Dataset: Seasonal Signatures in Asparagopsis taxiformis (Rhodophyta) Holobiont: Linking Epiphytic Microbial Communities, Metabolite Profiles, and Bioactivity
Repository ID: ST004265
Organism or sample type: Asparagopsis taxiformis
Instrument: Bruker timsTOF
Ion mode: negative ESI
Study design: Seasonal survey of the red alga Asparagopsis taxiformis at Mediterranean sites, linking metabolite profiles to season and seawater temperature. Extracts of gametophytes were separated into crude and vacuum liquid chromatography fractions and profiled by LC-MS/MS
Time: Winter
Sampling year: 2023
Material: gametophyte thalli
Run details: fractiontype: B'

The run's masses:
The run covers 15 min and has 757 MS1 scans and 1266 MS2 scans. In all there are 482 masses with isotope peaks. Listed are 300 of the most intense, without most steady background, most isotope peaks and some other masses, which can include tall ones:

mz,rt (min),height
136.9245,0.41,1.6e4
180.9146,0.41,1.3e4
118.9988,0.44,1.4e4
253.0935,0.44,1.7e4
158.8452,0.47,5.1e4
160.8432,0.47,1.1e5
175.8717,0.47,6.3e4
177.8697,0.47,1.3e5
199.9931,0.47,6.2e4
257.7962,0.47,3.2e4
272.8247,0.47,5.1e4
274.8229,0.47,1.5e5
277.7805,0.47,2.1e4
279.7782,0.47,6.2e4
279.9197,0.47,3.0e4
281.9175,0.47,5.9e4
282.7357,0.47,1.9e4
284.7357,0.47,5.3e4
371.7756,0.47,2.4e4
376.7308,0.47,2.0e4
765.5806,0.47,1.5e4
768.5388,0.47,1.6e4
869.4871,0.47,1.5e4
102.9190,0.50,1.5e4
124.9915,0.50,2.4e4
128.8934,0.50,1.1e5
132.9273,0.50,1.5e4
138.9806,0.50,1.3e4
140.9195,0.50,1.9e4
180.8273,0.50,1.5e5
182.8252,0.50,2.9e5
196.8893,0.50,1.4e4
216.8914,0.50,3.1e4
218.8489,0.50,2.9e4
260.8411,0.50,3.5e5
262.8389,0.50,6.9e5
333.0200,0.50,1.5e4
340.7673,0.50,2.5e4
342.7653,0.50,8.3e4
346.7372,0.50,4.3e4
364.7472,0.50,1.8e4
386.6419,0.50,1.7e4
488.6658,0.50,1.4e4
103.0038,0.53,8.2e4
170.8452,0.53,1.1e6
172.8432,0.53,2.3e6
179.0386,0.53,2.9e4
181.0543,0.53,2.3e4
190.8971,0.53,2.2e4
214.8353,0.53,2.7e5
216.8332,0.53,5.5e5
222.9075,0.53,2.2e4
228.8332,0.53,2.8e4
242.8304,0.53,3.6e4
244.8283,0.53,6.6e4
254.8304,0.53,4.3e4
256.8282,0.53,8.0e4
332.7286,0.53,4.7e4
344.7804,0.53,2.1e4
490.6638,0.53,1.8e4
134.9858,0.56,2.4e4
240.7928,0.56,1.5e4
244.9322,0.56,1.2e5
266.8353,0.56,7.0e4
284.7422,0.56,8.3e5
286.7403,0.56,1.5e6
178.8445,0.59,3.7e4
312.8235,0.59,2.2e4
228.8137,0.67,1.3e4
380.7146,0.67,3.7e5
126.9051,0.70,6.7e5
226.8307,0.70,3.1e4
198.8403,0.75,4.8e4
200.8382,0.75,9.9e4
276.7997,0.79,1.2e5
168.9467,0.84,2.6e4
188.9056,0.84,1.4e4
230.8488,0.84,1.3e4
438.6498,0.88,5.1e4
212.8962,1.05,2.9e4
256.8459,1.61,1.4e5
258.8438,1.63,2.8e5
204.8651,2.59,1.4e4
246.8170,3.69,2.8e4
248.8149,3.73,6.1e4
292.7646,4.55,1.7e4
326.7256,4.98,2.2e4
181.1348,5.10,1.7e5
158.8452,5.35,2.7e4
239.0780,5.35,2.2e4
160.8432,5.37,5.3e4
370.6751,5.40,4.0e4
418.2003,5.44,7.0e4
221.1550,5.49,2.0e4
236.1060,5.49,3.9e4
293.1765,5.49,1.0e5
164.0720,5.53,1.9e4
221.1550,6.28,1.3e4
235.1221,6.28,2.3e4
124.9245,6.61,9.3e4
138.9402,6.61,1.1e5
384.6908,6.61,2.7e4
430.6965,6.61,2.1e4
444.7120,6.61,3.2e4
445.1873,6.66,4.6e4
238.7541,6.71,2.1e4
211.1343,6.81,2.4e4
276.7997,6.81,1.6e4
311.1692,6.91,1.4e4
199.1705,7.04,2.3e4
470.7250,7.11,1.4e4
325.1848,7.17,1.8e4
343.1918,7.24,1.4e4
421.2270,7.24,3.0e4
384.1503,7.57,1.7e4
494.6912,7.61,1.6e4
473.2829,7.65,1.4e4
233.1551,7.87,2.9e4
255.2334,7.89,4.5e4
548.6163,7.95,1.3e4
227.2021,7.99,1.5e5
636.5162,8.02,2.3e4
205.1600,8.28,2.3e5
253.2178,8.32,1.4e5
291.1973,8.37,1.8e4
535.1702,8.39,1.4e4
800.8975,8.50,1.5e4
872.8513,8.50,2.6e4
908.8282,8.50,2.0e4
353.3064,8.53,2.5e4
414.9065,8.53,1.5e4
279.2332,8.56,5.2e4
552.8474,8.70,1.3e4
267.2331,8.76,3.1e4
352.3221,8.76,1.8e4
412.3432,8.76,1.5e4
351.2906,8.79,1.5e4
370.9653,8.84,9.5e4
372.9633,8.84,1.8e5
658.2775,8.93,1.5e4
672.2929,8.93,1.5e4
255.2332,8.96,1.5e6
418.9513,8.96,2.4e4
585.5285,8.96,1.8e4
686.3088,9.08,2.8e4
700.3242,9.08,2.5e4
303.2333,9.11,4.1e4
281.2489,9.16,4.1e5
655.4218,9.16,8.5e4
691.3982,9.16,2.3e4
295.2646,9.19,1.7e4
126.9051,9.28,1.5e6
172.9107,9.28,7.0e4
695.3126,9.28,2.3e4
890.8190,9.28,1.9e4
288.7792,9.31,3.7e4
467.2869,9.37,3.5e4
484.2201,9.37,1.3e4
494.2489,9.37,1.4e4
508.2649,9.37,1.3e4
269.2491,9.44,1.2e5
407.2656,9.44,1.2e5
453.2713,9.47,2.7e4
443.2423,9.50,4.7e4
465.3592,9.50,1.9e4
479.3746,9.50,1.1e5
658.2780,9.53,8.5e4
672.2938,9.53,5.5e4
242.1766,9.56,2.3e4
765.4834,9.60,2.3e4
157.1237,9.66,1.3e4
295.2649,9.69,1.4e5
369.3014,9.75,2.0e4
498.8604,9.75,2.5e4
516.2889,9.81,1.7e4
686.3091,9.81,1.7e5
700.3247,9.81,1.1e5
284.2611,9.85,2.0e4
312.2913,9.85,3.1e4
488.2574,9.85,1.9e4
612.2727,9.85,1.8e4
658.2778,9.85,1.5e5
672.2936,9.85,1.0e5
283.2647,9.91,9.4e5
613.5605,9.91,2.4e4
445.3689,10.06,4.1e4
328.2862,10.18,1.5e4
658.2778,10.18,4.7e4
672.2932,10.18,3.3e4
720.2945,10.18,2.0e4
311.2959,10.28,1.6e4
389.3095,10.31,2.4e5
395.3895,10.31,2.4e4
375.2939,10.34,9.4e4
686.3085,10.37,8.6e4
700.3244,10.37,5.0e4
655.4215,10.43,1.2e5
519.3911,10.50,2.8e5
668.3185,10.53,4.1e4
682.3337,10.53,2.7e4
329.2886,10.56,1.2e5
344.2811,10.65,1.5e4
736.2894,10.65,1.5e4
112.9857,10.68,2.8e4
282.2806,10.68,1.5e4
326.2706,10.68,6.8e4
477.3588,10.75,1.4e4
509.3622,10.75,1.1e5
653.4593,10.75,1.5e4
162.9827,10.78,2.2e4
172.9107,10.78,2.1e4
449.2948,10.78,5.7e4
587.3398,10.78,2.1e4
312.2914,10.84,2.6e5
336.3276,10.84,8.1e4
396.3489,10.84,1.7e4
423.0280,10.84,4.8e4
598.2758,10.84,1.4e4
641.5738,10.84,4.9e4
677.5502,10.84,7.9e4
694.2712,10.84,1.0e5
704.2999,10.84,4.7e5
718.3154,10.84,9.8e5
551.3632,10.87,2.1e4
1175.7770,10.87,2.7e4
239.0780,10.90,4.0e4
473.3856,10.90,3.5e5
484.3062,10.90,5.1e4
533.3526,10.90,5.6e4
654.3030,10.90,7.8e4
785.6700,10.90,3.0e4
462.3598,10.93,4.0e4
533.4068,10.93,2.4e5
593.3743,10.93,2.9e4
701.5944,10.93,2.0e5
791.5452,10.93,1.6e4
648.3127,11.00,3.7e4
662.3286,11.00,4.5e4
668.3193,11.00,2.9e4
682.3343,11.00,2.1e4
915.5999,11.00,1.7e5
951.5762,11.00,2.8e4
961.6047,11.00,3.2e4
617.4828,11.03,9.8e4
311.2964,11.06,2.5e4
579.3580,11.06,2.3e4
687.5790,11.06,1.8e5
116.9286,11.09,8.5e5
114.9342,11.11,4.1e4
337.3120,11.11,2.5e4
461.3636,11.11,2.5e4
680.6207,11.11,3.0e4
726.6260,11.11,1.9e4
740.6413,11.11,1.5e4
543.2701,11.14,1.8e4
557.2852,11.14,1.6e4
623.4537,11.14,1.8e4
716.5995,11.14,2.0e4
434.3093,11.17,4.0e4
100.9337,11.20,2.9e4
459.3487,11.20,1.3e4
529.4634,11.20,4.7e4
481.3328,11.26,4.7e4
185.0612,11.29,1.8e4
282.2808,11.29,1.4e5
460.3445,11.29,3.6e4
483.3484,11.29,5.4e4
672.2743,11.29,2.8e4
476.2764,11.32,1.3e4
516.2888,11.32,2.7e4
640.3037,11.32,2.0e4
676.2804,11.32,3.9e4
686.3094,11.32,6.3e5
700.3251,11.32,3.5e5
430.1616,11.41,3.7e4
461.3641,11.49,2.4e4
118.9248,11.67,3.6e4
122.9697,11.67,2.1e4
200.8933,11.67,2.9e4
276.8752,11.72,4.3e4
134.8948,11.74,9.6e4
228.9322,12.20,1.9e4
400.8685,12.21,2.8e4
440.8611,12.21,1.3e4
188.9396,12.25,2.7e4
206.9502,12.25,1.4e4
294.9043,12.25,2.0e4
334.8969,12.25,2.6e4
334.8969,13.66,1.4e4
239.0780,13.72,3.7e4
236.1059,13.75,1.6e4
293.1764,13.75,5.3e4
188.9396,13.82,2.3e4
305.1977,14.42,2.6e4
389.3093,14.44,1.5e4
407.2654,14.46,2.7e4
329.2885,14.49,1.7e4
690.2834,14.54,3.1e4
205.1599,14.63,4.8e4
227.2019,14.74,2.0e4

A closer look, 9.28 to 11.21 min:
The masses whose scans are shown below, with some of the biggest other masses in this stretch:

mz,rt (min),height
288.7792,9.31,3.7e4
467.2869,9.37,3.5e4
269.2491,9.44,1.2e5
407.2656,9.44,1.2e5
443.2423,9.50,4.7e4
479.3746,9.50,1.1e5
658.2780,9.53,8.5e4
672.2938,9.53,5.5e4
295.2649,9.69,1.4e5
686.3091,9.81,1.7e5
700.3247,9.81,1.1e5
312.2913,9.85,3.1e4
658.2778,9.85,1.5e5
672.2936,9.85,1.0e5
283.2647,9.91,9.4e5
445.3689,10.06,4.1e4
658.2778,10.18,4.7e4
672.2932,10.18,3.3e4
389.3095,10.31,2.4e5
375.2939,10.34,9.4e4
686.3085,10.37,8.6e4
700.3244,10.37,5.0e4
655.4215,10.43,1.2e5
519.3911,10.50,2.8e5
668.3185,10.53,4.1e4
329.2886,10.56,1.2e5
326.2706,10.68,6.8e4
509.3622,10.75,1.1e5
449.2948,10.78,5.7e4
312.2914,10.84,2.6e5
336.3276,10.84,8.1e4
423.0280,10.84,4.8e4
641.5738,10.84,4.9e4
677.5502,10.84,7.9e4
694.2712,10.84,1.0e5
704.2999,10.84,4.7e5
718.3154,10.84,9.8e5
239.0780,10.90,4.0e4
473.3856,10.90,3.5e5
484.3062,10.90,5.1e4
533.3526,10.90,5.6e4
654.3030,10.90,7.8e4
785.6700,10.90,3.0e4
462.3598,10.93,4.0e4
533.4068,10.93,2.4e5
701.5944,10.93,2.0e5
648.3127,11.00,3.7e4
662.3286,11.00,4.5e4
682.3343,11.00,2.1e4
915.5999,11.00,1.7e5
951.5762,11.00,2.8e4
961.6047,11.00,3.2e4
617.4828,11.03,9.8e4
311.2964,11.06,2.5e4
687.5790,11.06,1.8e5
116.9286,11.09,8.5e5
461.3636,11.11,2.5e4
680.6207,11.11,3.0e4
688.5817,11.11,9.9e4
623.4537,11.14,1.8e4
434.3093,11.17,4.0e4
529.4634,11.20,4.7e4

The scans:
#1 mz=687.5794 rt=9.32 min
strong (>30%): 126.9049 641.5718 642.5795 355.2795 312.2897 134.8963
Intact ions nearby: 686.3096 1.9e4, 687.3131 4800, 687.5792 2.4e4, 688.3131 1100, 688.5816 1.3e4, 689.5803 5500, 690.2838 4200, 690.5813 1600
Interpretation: Ion formula probably C40H79O8-. A better scan would help confirm this. Much of the strong signal is not assigned to this ion.

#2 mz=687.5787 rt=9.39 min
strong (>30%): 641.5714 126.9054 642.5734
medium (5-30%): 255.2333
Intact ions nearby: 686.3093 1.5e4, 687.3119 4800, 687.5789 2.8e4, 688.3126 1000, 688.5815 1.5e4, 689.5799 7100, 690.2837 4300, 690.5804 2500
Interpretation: Ion formula probably C40H79O8-. A better scan would help confirm this. Much of the strong signal is not assigned to this ion.

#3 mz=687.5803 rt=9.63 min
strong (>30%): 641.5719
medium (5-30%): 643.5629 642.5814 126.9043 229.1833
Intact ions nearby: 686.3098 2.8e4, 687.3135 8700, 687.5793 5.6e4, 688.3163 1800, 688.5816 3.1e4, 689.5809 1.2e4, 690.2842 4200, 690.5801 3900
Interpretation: Ion formula probably C40H79O8-. A better scan would help confirm this. (p = 0.85).
Peak assignments:
- m/z 641.5719 C39H77O6- (loss of CH2O2)

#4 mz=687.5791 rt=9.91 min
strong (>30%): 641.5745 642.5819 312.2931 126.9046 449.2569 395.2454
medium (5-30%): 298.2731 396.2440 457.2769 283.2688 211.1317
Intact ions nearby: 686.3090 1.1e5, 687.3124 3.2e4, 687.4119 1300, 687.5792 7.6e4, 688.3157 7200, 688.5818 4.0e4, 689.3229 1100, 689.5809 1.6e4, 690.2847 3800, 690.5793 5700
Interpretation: Ion formula probably C40H79O8-. A better scan would help confirm this. Much of the strong signal is not assigned to this ion.

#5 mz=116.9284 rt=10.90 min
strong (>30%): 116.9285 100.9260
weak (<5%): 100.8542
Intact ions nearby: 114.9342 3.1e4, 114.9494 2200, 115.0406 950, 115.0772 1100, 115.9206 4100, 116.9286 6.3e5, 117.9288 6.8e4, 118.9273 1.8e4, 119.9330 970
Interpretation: Likely inorganic or metal-containing ion. A better scan would help confirm this. (p = 0.78)

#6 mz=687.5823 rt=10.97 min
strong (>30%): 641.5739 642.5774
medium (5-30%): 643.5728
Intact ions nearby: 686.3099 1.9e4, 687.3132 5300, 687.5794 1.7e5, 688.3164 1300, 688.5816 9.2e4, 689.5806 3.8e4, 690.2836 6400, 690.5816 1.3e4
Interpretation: Likely inorganic or metal-containing ion. (p = 0.80)

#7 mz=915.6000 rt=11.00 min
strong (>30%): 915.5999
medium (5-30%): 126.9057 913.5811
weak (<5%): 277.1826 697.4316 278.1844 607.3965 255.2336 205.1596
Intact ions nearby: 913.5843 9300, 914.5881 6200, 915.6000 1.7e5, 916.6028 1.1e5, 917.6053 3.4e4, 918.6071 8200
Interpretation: Ion formula probably C56H83O10-.

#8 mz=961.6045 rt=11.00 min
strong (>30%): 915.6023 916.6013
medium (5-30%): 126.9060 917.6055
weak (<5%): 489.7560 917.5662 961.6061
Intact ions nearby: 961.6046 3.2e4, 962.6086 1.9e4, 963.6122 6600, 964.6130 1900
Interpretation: Comes out with scan 7, and the two masses fit one molecule, C56H84O10, as [M-H]- there and [M+HCOO]- here. Without that clue: Ion formula probably C50H90O15P-.

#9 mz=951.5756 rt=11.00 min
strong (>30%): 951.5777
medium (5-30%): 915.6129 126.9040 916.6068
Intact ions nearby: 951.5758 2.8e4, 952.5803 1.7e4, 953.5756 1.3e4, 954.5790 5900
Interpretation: Comes out with scan 7, and together they fit one molecule, C56H84O10, as [M-H]- there and [M+Cl]- here. The ion is then C56H84ClO10-.

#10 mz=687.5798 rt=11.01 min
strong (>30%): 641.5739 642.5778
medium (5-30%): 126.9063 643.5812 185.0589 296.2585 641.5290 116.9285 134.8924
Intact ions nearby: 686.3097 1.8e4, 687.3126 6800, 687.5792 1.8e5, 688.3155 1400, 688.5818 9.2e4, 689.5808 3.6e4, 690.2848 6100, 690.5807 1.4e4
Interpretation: Likely inorganic or metal-containing ion. (p = 0.80)

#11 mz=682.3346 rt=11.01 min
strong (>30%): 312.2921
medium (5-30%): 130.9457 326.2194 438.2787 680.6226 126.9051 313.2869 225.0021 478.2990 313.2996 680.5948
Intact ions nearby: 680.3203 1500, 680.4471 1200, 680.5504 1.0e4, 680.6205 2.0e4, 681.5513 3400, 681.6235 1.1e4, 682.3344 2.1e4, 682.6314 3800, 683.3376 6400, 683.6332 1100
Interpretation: Tentative formulas, best first: C36H48N3O10- 0.13.

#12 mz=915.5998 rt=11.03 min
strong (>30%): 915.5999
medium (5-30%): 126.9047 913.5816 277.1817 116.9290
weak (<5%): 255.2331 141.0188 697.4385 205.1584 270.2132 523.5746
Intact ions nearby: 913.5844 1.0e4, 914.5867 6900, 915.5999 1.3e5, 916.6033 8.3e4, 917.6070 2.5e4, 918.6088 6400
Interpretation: Ion formula probably C56H83O10-.

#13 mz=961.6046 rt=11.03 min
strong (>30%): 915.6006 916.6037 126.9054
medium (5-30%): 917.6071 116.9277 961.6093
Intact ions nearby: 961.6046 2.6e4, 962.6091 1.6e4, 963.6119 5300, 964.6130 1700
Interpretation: Appears at about the same time as scan 7, and together they fit one molecule, C56H84O10, as [M-H]- there and [M+HCOO]- here. From this scan alone: Ion formula probably C50H90O15P-. (p = 0.59).
Peak assignments:
- m/z 961.6093 C50H90O15P- (precursor)
- m/z 916.6037 C49H89O13P-•
- m/z 915.6006 C49H88O13P- (loss of CH2O2)

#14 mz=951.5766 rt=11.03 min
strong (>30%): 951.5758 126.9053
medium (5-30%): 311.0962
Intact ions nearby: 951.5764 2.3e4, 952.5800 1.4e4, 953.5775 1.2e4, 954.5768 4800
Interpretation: Appears at about the same time as scan 7, and together they fit one molecule, C56H84O10, as [M-H]- there and [M+Cl]- here. That would make the ion C56H84ClO10-.

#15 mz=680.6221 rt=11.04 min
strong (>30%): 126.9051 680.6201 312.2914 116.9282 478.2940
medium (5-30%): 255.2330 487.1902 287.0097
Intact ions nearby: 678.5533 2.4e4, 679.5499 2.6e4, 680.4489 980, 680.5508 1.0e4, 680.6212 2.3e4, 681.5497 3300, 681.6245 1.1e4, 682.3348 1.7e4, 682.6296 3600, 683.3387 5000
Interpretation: Ion formula probably C42H82NO5-. A better scan would help confirm this.

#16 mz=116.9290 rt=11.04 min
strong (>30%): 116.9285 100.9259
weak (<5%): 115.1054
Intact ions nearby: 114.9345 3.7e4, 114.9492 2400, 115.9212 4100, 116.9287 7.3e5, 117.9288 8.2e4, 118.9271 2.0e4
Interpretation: Likely inorganic or metal-containing ion. A better scan would help confirm this. (p = 0.77)

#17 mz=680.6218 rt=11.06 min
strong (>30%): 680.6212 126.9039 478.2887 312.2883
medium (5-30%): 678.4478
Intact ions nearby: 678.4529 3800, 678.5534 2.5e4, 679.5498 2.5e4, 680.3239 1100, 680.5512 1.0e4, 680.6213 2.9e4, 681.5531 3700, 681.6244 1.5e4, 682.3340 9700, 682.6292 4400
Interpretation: Ion formula probably C42H82NO5-. A better scan would help confirm this.

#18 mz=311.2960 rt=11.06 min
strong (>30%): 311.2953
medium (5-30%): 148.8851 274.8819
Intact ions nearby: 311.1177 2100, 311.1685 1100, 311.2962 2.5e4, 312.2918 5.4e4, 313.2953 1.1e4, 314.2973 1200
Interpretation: Composition C20H39O2-; not identified further. A better scan would help confirm this.

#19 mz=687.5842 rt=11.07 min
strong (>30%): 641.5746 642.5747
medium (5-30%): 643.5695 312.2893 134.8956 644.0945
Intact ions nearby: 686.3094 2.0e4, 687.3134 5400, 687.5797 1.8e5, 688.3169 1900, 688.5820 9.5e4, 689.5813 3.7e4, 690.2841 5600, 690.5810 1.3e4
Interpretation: Likely inorganic or metal-containing ion. (p = 0.80)

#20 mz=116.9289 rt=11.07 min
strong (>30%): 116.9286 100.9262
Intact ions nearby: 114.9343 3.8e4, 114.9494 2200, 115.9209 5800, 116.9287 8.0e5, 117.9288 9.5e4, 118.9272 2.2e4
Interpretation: Likely inorganic or metal-containing ion. A better scan would help confirm this. (p = 0.78)

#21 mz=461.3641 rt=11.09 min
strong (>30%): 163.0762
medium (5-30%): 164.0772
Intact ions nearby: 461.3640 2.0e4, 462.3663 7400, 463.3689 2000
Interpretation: Tentatively Cc1c(C)c2c(c(C)c1O)CCC(C)(CCCC(C)CCCC(C)(O)CCCC(C)(C)O)O2 or a related isomer (C29H50O4, [M-H]-). (p = 0.51).
Chance of each structure for C29H50O4 [M-H]-:
- Cc1c(C)c2c(c(C)c1O)CCC(C)(CCCC(C)CCCC(C)(O)CCCC(C)(C)O)O2: 17%
- Cc1c(C)c2c(c(C)c1O)CC(OO)C(C)(CCCC(C)CCCC(C)CCCC(C)C)O2: 12%
- CC1=C(C)C(=O)C(CCC(C)(O)CCCC(C)CCCC(C)CCCC(C)CO)=C(C)C1=O: 9%
- other: 62%
Peak assignments:
- m/z 163.0762 C10H11O2-

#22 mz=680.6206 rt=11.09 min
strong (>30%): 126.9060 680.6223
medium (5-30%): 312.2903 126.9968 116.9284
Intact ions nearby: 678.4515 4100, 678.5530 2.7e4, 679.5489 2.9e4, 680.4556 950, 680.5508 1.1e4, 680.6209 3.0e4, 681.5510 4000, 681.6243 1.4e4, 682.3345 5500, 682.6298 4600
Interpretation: Ion formula probably C42H82NO5-. A better scan would help confirm this.

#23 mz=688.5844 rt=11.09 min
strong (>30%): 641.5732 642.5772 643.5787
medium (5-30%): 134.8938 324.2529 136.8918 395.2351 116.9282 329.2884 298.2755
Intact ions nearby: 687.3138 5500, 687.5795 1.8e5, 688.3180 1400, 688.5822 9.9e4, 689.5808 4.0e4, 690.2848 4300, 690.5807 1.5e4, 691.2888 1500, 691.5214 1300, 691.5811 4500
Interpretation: Likely inorganic or metal-containing ion. (p = 0.80)

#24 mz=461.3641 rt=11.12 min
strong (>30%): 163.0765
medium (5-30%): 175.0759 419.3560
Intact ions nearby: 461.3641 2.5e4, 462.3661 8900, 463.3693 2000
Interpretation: Composition C29H49O4-; not identified further. (p = 0.99).
Chance of each structure for C29H50O4 [M-H]-:
- Alpha-Tocospiro A, CC(=O)C1(O)C(C)=C(C)C(=O)C12CCC(C)(CCCC(C)CCCC(C)CCCC(C)C)O2: 16%
- other: 84%
Peak assignments:
- m/z 175.0759 C11H11O2-
- m/z 163.0765 C10H11O2-

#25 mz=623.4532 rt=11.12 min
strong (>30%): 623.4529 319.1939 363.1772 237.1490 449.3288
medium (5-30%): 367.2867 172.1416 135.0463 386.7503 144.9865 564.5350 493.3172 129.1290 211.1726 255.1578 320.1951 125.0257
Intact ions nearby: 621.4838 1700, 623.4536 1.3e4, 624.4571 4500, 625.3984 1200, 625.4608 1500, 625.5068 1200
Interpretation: Ion formula probably C36H63O8-. A better scan would help confirm this.

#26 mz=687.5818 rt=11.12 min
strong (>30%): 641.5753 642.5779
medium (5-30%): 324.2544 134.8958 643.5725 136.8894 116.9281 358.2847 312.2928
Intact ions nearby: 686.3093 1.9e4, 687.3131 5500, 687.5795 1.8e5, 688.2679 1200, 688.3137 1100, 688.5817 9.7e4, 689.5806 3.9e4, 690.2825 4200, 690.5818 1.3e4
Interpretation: Likely inorganic or metal-containing ion. (p = 0.80)

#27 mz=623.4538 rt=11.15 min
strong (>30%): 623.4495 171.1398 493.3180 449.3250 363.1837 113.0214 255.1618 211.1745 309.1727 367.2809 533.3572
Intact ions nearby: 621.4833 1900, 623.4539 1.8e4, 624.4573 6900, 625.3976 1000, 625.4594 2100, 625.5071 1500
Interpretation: Ion formula probably C36H63O8-. A better scan would help confirm this.

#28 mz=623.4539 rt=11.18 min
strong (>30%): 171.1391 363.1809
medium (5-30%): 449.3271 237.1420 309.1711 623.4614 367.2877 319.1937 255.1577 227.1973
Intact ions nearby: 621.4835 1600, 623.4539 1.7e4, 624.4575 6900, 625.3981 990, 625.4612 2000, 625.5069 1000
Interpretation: Ion formula probably C36H63O8-. A better scan would help confirm this. (p = 0.79).
Peak assignments:
- m/z 449.3271 C27H45O5-
- m/z 309.1711 C17H25O5-
- m/z 171.1391 C10H19O2-

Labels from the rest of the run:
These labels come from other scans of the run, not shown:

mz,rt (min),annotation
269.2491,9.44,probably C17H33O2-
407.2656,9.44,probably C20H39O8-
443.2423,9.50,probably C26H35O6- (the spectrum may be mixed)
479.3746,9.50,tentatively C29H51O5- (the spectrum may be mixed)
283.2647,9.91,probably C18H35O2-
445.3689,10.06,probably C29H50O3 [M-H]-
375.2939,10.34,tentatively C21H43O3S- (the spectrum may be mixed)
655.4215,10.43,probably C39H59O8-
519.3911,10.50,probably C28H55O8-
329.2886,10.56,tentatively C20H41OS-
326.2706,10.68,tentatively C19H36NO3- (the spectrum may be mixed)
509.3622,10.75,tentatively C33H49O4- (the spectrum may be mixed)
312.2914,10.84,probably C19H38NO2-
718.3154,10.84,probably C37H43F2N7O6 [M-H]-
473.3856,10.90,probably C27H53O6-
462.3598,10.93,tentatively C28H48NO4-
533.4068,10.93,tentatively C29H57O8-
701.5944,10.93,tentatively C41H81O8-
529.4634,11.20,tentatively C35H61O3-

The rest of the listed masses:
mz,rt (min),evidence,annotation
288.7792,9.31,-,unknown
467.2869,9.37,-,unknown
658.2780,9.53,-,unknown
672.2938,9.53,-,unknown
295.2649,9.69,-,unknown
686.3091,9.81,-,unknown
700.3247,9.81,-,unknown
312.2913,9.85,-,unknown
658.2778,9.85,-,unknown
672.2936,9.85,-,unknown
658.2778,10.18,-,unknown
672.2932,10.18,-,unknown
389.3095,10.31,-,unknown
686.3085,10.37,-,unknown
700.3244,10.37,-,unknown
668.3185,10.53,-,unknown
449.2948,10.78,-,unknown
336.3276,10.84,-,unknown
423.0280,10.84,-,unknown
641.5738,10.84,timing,probably [M-H]- of the molecule that gives 701.5944 (tentatively C39H78O6)
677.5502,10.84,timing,probably [M+Cl]- of the molecule that gives 701.5944 (tentatively C39H78O6)
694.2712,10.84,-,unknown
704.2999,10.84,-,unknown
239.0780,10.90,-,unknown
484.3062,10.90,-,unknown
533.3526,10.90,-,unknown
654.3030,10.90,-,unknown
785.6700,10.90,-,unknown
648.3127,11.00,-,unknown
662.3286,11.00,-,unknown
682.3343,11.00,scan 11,unknown
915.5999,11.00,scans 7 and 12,"tentatively C56H83O10-, which with 951.5762 fits [M-H]- of C56H84O10"
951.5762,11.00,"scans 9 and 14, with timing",probably [M+Cl]- of the molecule that gives 915.5999 (tentatively C56H84O10)
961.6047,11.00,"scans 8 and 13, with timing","tentatively C50H90O15P-, though it may just be [M+HCOO]- of the molecule that gives 915.5999 (tentatively C56H84O10)"
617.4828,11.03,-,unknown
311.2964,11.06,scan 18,probably C20H39O2-
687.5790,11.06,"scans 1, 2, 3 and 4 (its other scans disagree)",tentatively C40H79O8- (the spectrum may be mixed)
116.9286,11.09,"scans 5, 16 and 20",probably an inorganic or metal-containing ion
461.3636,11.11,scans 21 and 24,"tentatively Cc1c(C)c2c(c(C)c1O)CCC(C)(CCCC(C)CCCC(C)(O)CCCC(C)(C)O)O2 or an isomer, C29H50O4 [M-H]-"
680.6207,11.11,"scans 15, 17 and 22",tentatively C42H82NO5-
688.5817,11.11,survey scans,probably an isotope peak of 687.5790
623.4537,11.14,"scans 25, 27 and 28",tentatively C36H63O8-
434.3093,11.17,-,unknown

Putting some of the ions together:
- At 10.93 min, 3 masses probably come from one molecule, C39H78O6: 701.5944 [M+CH3COO]-, 641.5738 [M-H]- and 677.5502 [M+Cl]-.
- At 11.00 min, 2 masses probably come from one molecule, C56H84O10: 915.5999 [M-H]- and 951.5762 [M+Cl]-.